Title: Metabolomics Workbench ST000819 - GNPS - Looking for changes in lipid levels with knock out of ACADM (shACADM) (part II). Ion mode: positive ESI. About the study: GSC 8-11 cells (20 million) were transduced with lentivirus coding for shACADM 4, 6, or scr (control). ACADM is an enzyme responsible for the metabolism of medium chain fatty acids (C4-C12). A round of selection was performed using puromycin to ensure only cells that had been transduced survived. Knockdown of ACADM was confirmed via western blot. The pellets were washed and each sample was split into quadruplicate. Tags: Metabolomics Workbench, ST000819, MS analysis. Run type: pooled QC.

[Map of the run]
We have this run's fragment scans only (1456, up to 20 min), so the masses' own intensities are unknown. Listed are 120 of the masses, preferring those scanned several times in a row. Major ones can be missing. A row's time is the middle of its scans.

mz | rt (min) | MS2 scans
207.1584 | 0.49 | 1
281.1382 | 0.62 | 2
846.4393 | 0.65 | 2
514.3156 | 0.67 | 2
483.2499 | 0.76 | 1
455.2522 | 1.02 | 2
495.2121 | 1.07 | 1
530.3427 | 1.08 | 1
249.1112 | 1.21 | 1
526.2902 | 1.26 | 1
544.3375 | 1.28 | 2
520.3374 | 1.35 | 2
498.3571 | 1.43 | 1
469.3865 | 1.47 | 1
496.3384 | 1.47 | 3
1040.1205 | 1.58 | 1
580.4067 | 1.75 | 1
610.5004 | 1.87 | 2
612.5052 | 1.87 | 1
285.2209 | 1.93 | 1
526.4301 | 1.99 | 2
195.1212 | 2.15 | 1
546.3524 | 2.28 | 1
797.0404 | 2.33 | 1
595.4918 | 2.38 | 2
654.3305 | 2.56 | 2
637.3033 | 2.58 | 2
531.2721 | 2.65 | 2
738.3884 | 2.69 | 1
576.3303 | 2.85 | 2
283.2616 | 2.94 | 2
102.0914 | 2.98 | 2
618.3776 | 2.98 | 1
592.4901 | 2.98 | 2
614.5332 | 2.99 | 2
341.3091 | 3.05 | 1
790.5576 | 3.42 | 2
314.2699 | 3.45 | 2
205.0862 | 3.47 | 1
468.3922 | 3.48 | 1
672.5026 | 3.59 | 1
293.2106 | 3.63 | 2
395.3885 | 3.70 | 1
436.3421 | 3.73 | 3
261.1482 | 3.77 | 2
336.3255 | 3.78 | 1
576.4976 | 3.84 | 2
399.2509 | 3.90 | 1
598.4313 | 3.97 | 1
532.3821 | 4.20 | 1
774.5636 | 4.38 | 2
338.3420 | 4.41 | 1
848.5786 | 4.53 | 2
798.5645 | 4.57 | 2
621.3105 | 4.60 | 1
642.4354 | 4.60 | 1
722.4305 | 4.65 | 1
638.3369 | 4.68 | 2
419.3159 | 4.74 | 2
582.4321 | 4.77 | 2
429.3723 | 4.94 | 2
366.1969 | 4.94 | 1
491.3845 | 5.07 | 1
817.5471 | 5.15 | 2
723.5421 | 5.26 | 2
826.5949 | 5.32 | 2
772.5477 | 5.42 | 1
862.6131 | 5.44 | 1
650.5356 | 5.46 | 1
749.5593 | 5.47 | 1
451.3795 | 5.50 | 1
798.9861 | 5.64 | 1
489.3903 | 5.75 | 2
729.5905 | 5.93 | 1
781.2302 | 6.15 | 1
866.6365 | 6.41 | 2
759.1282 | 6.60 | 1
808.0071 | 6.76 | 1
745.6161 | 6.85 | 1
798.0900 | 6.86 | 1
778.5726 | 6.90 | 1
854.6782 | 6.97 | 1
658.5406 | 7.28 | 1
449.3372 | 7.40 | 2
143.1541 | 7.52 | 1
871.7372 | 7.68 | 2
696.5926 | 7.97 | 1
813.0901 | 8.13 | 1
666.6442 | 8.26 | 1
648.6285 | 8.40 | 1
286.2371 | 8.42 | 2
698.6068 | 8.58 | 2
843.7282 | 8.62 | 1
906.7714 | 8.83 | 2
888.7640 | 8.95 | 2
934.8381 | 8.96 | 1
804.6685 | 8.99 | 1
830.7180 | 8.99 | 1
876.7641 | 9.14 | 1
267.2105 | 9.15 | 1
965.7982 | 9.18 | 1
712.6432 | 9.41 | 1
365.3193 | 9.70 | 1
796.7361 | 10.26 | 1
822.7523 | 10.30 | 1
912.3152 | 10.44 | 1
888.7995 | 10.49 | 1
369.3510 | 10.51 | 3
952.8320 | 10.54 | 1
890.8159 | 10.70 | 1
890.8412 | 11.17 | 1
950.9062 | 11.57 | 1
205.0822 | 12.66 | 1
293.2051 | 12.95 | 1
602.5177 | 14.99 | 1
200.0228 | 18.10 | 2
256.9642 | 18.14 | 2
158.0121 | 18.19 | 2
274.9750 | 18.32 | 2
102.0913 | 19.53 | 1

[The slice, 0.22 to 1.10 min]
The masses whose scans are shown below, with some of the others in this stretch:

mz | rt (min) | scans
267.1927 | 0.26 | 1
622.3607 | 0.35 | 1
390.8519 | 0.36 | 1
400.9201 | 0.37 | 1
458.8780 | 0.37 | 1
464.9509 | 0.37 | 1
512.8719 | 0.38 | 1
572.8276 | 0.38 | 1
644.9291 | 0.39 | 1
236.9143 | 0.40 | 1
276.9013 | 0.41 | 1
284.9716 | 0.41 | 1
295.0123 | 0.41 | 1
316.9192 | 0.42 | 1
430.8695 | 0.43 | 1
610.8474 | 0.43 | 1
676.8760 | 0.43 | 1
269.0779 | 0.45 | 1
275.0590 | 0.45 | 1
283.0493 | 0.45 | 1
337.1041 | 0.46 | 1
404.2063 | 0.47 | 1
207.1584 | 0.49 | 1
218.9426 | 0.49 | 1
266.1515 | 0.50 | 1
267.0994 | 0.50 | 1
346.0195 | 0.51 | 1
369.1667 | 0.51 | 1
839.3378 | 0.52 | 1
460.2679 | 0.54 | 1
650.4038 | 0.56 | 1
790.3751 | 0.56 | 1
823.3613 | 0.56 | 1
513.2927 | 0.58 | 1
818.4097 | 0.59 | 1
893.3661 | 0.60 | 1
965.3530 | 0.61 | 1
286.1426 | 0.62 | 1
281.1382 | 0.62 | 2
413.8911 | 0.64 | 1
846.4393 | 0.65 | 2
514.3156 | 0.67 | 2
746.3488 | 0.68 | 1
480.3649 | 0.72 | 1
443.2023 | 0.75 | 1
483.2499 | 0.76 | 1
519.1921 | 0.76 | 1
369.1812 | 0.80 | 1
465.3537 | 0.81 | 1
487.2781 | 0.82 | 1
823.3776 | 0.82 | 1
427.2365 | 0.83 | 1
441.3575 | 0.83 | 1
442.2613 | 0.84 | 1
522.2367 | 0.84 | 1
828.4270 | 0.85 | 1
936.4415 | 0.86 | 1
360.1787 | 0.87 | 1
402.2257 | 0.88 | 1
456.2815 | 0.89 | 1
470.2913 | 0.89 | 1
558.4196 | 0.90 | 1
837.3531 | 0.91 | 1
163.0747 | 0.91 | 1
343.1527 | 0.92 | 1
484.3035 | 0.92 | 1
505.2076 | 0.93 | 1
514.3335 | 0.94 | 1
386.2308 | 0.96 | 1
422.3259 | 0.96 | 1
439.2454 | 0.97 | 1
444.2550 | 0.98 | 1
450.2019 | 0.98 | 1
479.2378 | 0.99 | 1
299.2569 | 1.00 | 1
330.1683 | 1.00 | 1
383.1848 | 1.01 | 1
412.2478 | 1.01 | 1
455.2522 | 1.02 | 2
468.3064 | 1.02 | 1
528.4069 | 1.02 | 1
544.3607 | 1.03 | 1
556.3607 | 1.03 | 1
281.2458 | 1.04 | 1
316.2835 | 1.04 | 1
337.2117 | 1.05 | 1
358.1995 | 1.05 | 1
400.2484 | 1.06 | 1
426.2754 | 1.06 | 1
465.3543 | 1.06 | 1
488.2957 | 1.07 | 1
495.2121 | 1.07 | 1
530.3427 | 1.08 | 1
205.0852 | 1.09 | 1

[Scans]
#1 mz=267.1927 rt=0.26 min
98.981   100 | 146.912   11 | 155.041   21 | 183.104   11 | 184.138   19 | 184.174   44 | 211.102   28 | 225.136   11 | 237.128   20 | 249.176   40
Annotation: No confident match or formula.

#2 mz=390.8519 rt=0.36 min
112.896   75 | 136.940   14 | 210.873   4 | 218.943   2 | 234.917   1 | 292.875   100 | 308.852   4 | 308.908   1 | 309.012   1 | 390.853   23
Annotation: Likely inorganic or metal-containing ion.

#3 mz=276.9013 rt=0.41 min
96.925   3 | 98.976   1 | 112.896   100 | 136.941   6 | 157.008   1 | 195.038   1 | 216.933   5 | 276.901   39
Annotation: Reads as salt cluster ion (C4H6O4ClNa2K2+).

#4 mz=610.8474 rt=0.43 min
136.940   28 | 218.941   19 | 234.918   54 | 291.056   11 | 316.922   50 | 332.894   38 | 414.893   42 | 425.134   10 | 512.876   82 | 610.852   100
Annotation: Likely inorganic or metal-containing ion.

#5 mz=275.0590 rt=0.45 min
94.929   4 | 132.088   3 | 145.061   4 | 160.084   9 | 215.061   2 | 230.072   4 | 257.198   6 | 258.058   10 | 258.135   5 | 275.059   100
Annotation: No annotation.

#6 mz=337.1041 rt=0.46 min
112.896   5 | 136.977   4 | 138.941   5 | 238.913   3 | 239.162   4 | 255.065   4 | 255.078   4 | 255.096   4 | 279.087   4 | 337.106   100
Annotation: Best ion formula, uncertain: C18H18NaO5+. This ion alone may not settle the call.

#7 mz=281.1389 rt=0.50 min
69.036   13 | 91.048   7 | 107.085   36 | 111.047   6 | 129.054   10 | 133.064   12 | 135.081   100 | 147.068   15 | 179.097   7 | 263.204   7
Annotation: Mass differences fit C6H10O4 to 135.081. By mass alone: 107.085 C8H11+. Ranked ion formulas (unconfirmed): C15H21O5+ 0.19.

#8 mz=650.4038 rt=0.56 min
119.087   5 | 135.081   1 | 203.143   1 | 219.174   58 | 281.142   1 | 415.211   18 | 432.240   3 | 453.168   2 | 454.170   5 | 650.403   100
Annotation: By mass alone: 119.087 C9H11+. Ranked ion formulas (unconfirmed): C39H56NO7+ 0.18.

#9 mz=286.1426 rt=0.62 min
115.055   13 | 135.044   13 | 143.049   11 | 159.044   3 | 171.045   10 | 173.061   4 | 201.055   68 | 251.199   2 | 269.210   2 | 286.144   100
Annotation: [M+H]+, C17H19NO3, O=C(C=CC=Cc1ccc2c(c1)OCO2)N1CCCCC1, Piperine [level 2]. (Alkaloids and derivatives).
Peak assignments:
286.144 C17H20NO3+ precursor
201.055 C12H9O3+ (*C(=O)C=CC=Cc1ccc2c(c1)OCO2)
173.061 C11H9O2+ (*C=CC=Cc1ccc2c(c1)OCO2)
171.045 C11H7O2+
159.044 C10H7O2+
143.049 C10H7O+
135.044 C8H7O2+
115.055 C9H7+

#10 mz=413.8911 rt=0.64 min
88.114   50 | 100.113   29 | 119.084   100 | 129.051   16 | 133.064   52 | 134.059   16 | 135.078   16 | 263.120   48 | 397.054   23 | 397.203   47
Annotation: By mass alone: 100.113 C6H14N+.

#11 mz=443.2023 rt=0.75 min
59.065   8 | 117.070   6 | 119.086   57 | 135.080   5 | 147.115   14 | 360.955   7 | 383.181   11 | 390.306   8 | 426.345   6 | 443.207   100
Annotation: Best ion formula, uncertain: C23H32NaO7+.
Peak assignments:
443.207 C23H32NaO7+ precursor
135.080 C9H11O+
119.086 C9H11+
117.070 C9H9+

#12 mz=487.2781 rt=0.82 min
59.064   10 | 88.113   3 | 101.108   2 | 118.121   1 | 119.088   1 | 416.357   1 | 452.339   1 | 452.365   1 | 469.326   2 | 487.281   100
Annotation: By mass alone: 101.108 C5H13N2+, 88.113 C5H14N+.

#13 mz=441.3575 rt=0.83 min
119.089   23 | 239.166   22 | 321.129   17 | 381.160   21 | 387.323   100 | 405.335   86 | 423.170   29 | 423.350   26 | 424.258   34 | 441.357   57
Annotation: Best ion formula, uncertain: C26H49O5+.

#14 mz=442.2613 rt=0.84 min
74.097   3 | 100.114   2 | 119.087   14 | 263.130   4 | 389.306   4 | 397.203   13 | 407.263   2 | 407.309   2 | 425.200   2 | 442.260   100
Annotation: By mass alone: 119.087 C9H11+, 74.097 C4H12N+.

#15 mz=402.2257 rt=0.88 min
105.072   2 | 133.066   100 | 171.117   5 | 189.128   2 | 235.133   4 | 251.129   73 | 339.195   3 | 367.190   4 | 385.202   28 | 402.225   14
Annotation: Best ion formula, uncertain: C23H32NO5+.
Peak assignments:
402.225 C23H32NO5+ precursor
385.202 C23H29O5+
251.129 C14H19O4+
235.133 C14H19O3+
171.117 C13H15+
133.066 C9H9O+

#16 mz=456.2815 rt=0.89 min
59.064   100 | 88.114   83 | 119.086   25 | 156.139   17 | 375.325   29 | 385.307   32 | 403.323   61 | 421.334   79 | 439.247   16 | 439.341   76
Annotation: By mass alone: 156.139 C9H18NO+, 119.086 C9H11+.

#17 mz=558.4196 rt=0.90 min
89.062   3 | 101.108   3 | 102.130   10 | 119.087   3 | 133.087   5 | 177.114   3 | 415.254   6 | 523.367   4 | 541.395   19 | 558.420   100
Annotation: [M+NH4]+ of C27H56O10; best candidate, uncertain: CCCCCCCCCOCCOCCOCCOCCOCCOCCOCCOCCOCCO.
Peak assignments:
558.420 C27H60NO10+ precursor
541.395 C27H57O10+
415.254 C18H39O10+
133.087 C6H13O3+
Structure candidates for C27H56O10 [M+NH4]+, most likely first:
CCCCCCCCCOCCOCCOCCOCCOCCOCCOCCOCCOCCO (0.52)
none of these (0.48)

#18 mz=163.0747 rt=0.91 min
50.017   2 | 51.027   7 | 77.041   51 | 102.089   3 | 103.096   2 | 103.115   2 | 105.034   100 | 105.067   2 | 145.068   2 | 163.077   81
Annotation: Best ion formula, uncertain: C10H11O2+. The call may need more than this one scan.
Peak assignments:
163.077 C10H11O2+ precursor
105.034 C7H5O+
Structure candidates for C10H10O2 [M+H]+, most likely first:
Allyl benzoate, C=CCOC(=O)c1ccccc1 (0.23)
Benzoylacetone, CC(=O)CC(=O)c1ccccc1 (0.05)
cyclopropyl benzoate, O=C(OC1CC1)c1ccccc1 (0.03)
none of these (0.69)

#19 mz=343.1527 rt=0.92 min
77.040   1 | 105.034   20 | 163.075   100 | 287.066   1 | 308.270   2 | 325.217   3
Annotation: [M+H]+ of C20H22O5; best candidate, uncertain: Di(propylene glycol) dibenzoate, CC(COCC(C)OC(=O)c1ccccc1)OC(=O)c1ccccc1. Class: Benzene and substituted derivatives.
Peak assignments:
163.075 C10H11O2+
105.034 C7H5O+
Structure candidates for C20H22O5 [M+H]+, most likely first:
Di(propylene glycol) dibenzoate, CC(COCC(C)OC(=O)c1ccccc1)OC(=O)c1ccccc1 (0.69)
2-(2-benzoyloxypropoxy)propyl benzoate, CC(COC(=O)c1ccccc1)OCC(C)OC(=O)c1ccccc1 (0.09)
3-(3-benzoyloxypropoxy)propyl benzoate, O=C(OCCCOCCCOC(=O)c1ccccc1)c1ccccc1 (0.08)
2-(1-benzoyloxypropan-2-yloxy)propyl benzoate, CC(COC(=O)c1ccccc1)OC(C)COC(=O)c1ccccc1 (0.08)
none of these (0.06)

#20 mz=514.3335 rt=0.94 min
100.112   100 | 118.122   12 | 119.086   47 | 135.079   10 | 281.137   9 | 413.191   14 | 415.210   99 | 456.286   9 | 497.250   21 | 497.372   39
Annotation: By mass alone: 119.086 C9H11+, 118.122 C6H16NO+, 100.112 C6H14N+.

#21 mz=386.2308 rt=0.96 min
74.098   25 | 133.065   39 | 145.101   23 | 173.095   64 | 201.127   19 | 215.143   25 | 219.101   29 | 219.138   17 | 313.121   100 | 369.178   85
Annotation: By mass alone: 145.101 C11H13+.

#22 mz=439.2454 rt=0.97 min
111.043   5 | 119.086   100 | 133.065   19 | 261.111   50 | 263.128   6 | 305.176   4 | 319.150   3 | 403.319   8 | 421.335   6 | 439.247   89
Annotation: Best ion formula, uncertain: C27H35O5+.
Peak assignments:
439.247 C27H35O5+ precursor
305.176 C18H25O4+
263.128 C15H19O4+
261.111 C15H17O4+
133.065 C9H9O+
119.086 C9H11+
111.043 C6H7O2+

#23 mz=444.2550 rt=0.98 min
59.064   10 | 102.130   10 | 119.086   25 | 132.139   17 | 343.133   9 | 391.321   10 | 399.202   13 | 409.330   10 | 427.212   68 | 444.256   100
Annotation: By mass alone: 132.139 C7H18NO+, 119.086 C9H11+.

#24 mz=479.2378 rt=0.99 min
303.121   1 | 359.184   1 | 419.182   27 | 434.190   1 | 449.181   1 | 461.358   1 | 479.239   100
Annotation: Best ion formula, uncertain: C27H36NaO6+. This scan alone may not settle the call.
Peak assignments:
479.239 C27H36NaO6+ precursor
419.182 C24H28NaO5+
Structure candidates for C27H36O6 [M+Na]+, most likely first:
CC(C)OC(O)C(=O)C1CC2=CC(=O)CCC2(C)C2=CCC3(C)C(CCC34CCC(=O)O4)C21 (0.09)
CCCOC(O)C(=O)C1CC2=CC(=O)CCC2(C)C2=CCC3(C)C(CCC34CCC(=O)O4)C21 (0.03)
none of these (0.88)

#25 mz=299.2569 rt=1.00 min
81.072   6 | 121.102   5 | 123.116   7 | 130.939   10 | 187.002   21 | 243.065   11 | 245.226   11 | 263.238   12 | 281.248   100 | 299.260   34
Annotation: Likely formula C18H34O3 ([M+H]+, ion C18H35O3+). Class: Fatty Acyls.
Peak assignments:
299.260 C18H35O3+ precursor
281.248 C18H33O2+
263.238 C18H31O+
245.226 C18H29+
123.116 C9H15+
121.102 C9H13+
Structure candidates for C18H34O3 [M+H]+, most likely first:
10-Oxooctadecanoic acid, CCCCCCCCC(=O)CCCCCCCCC(=O)O (0.16)
FA 18:1+1O, CCCCCCCCC1OC1CCCCCCCC(=O)O (0.07)
9-Oxooctadecanoic acid, CCCCCCCCCC(=O)CCCCCCCC(=O)O (0.04)
8-oxo-octadecanoic acid, CCCCCCCCCCC(=O)CCCCCCC(=O)O (0.04)
none of these (0.69)

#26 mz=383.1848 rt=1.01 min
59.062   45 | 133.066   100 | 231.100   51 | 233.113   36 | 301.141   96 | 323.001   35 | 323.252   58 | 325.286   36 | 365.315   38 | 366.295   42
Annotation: Best ion formula, uncertain: C23H27O5+.

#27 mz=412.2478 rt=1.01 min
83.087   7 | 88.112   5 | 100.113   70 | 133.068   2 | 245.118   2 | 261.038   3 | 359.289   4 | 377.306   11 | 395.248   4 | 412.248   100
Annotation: By mass alone: 100.113 C6H14N+, 88.112 C5H14N+. Ranked ion formulas (unconfirmed): C25H34NO4+ 0.48.

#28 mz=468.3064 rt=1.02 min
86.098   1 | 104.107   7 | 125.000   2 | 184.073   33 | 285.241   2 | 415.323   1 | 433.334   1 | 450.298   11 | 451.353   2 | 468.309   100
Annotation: [M+H]+ of LPC 14:0, C22H46NO7P (rule-based lipid annotation).
Peak assignments:
468.309 C22H47NO7P+ precursor
450.298 C22H45NO6P+
285.241 C17H33O3+
184.073 C5H15NO4P+
125.000 C2H6O4P+
104.107 C5H14NO+

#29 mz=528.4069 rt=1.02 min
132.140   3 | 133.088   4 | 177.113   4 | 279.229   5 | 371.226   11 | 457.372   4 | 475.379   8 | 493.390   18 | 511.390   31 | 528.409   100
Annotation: The ion is C26H58NO9+. This scan alone may not settle the call.

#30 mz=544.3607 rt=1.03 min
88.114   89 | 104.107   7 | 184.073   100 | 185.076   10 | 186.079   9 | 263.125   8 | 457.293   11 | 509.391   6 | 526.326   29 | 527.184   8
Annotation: By mass alone: 104.107 C5H14NO+.

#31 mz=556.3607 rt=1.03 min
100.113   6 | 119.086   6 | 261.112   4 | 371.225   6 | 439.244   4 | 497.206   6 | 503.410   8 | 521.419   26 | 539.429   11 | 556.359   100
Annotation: By mass alone: 119.086 C9H11+, 100.113 C6H14N+.

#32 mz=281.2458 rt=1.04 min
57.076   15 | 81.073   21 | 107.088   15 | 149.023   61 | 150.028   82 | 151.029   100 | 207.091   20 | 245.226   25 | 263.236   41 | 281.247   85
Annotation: The ion is C18H33O2+. This scan alone may not settle the call. Some main peaks are unassigned, so the spectrum may be mixed.

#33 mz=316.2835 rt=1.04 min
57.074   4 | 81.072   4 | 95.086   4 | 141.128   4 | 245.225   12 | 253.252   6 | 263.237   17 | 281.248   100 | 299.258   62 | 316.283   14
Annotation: Appears at about the same time as scan 25, and together they fit one molecule, C18H34O3, as [M+H]+ there and [M+NH4]+ here. The ion is then C18H38NO3+.
Peak assignments:
316.283 C18H38NO3+ precursor
299.258 C18H35O3+
281.248 C18H33O2+
263.237 C18H31O+
253.252 C17H33O+
245.225 C18H29+
141.128 C9H17O+
Structure candidates for C18H34O3 [M+NH4]+, most likely first:
10-Oxooctadecanoic acid, CCCCCCCCC(=O)CCCCCCCCC(=O)O (0.19)
FA 18:1+1O, CCCCCCCCC1OC1CCCCCCCC(=O)O (0.13)
9-Oxooctadecanoic acid, CCCCCCCCCC(=O)CCCCCCCC(=O)O (0.10)
8-oxo-octadecanoic acid, CCCCCCCCCCC(=O)CCCCCCC(=O)O (0.03)
12-Oxooctadecanoic acid, CCCCCCC(=O)CCCCCCCCCCC(=O)O (0.03)
none of these (0.52)

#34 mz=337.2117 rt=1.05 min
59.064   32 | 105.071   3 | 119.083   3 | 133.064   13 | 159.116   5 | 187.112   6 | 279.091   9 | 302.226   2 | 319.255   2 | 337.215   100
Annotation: Comes out with scan 25, and together they fit one molecule, C18H34O3, as [M+H]+ there and [M+K]+ here. From this scan alone: By mass alone: 159.116 C12H15+, 105.071 C8H9+.

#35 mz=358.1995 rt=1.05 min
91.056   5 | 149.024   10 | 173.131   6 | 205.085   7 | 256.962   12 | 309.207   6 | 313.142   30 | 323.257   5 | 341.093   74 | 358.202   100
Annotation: Best ion formula, uncertain: C21H28NO4+. The call may need more than this one scan.

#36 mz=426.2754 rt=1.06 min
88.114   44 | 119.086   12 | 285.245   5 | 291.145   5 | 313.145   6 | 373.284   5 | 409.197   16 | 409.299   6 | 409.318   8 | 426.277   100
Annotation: By mass alone: 119.086 C9H11+.

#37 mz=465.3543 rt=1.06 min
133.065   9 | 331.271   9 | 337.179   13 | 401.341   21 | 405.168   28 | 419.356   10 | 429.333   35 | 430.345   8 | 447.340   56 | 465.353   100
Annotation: Mass differences fit 2 H2O to 429.333, CH2O2 + H2O to 401.341.

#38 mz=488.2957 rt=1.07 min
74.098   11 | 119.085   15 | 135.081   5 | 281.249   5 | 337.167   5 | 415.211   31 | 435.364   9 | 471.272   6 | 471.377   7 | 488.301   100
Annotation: Mass differences fit NH3 to 471.272. By mass alone: 135.081 C9H11O+, 119.085 C9H11+.

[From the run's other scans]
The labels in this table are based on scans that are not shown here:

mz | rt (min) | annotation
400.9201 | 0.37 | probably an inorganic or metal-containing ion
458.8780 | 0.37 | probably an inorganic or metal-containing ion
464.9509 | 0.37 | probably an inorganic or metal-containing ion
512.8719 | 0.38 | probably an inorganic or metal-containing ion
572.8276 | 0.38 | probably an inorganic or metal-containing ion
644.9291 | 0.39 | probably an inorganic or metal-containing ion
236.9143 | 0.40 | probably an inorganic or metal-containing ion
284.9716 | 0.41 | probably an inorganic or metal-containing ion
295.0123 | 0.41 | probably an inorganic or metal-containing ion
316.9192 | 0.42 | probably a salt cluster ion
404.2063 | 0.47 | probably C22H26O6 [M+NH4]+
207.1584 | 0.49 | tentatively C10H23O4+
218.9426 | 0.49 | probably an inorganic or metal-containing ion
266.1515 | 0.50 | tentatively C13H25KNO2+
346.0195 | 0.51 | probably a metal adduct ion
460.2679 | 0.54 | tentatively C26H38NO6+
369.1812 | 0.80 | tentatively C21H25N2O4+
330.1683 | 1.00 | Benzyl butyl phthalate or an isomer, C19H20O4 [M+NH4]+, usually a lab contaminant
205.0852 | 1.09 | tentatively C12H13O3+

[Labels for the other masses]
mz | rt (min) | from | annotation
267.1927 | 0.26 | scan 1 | unknown
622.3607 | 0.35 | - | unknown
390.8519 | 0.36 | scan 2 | probably an inorganic or metal-containing ion
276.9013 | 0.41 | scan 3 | probably a salt cluster ion
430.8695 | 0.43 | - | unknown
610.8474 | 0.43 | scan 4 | probably an inorganic or metal-containing ion
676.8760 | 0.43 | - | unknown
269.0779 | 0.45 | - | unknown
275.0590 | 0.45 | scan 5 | unknown
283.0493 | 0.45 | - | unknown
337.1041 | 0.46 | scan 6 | tentatively C18H18NaO5+
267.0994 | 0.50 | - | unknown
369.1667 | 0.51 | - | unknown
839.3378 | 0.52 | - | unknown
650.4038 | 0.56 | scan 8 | unknown
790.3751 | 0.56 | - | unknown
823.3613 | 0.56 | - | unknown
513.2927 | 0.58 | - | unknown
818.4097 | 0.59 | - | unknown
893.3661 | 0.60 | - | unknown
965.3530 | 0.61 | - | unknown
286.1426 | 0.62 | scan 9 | putatively Piperine, C17H19NO3 [M+H]+
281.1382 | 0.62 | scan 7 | unknown
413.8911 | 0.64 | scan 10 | unknown
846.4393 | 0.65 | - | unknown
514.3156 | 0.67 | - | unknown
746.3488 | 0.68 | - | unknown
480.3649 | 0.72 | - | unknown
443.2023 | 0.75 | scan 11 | tentatively C23H32NaO7+
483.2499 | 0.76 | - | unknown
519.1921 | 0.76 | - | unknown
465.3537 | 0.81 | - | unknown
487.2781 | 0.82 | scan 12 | unknown
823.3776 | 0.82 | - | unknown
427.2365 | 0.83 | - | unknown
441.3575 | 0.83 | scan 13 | tentatively C26H49O5+
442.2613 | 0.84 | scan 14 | unknown
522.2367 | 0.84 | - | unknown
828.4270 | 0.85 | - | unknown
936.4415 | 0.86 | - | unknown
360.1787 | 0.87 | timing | probably [M+NH4]+ of the molecule that gives 343.1527 (tentatively Di(propylene glycol) dibenzoate), usually a lab contaminant
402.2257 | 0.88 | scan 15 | tentatively C23H32NO5+
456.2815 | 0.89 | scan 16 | unknown
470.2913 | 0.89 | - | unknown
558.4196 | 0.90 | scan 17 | tentatively CCCCCCCCCOCCOCCOCCOCCOCCOCCOCCOCCOCCO, C27H56O10 [M+NH4]+, usually a lab contaminant
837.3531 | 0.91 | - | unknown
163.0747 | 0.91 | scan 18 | tentatively C10H11O2+
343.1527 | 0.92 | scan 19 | tentatively Di(propylene glycol) dibenzoate, C20H22O5 [M+H]+, usually a lab contaminant
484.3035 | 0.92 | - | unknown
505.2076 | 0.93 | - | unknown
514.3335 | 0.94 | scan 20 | unknown
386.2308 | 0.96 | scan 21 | unknown
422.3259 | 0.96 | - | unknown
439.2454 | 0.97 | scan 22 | tentatively C27H35O5+
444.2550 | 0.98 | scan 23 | unknown
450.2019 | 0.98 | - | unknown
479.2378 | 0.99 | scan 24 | tentatively C27H36NaO6+
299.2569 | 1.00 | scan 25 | probably C18H34O3 [M+H]+
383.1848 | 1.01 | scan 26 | tentatively C23H27O5+
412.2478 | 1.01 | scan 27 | unknown
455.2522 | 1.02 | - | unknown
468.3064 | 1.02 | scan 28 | LPC 14:0, C22H46NO7P [M+H]+
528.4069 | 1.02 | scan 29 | probably C26H58NO9+
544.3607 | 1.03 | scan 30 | unknown
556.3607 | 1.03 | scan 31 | unknown
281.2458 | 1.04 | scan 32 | probably C18H33O2+ (the spectrum may be mixed)
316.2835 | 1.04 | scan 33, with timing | probably [M+NH4]+ of the molecule that gives 299.2569 (C18H34O3)
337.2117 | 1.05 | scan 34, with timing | probably [M+K]+ of the molecule that gives 299.2569 (C18H34O3)
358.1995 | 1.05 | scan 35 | tentatively C21H28NO4+
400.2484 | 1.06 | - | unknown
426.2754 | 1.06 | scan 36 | unknown
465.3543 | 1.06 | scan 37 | unknown
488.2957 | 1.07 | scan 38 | unknown
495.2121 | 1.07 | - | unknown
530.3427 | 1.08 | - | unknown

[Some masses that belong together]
- At 0.92 min, 2 masses probably come from one molecule, tentatively Di(propylene glycol) dibenzoate (C20H22O5), usually a lab contaminant: 343.1527 [M+H]+ and 360.1787 [M+NH4]+.
- At 1.00 min, 3 masses probably come from one molecule, C18H34O3: 299.2569 [M+H]+, 316.2835 [M+NH4]+ and 337.2117 [M+K]+.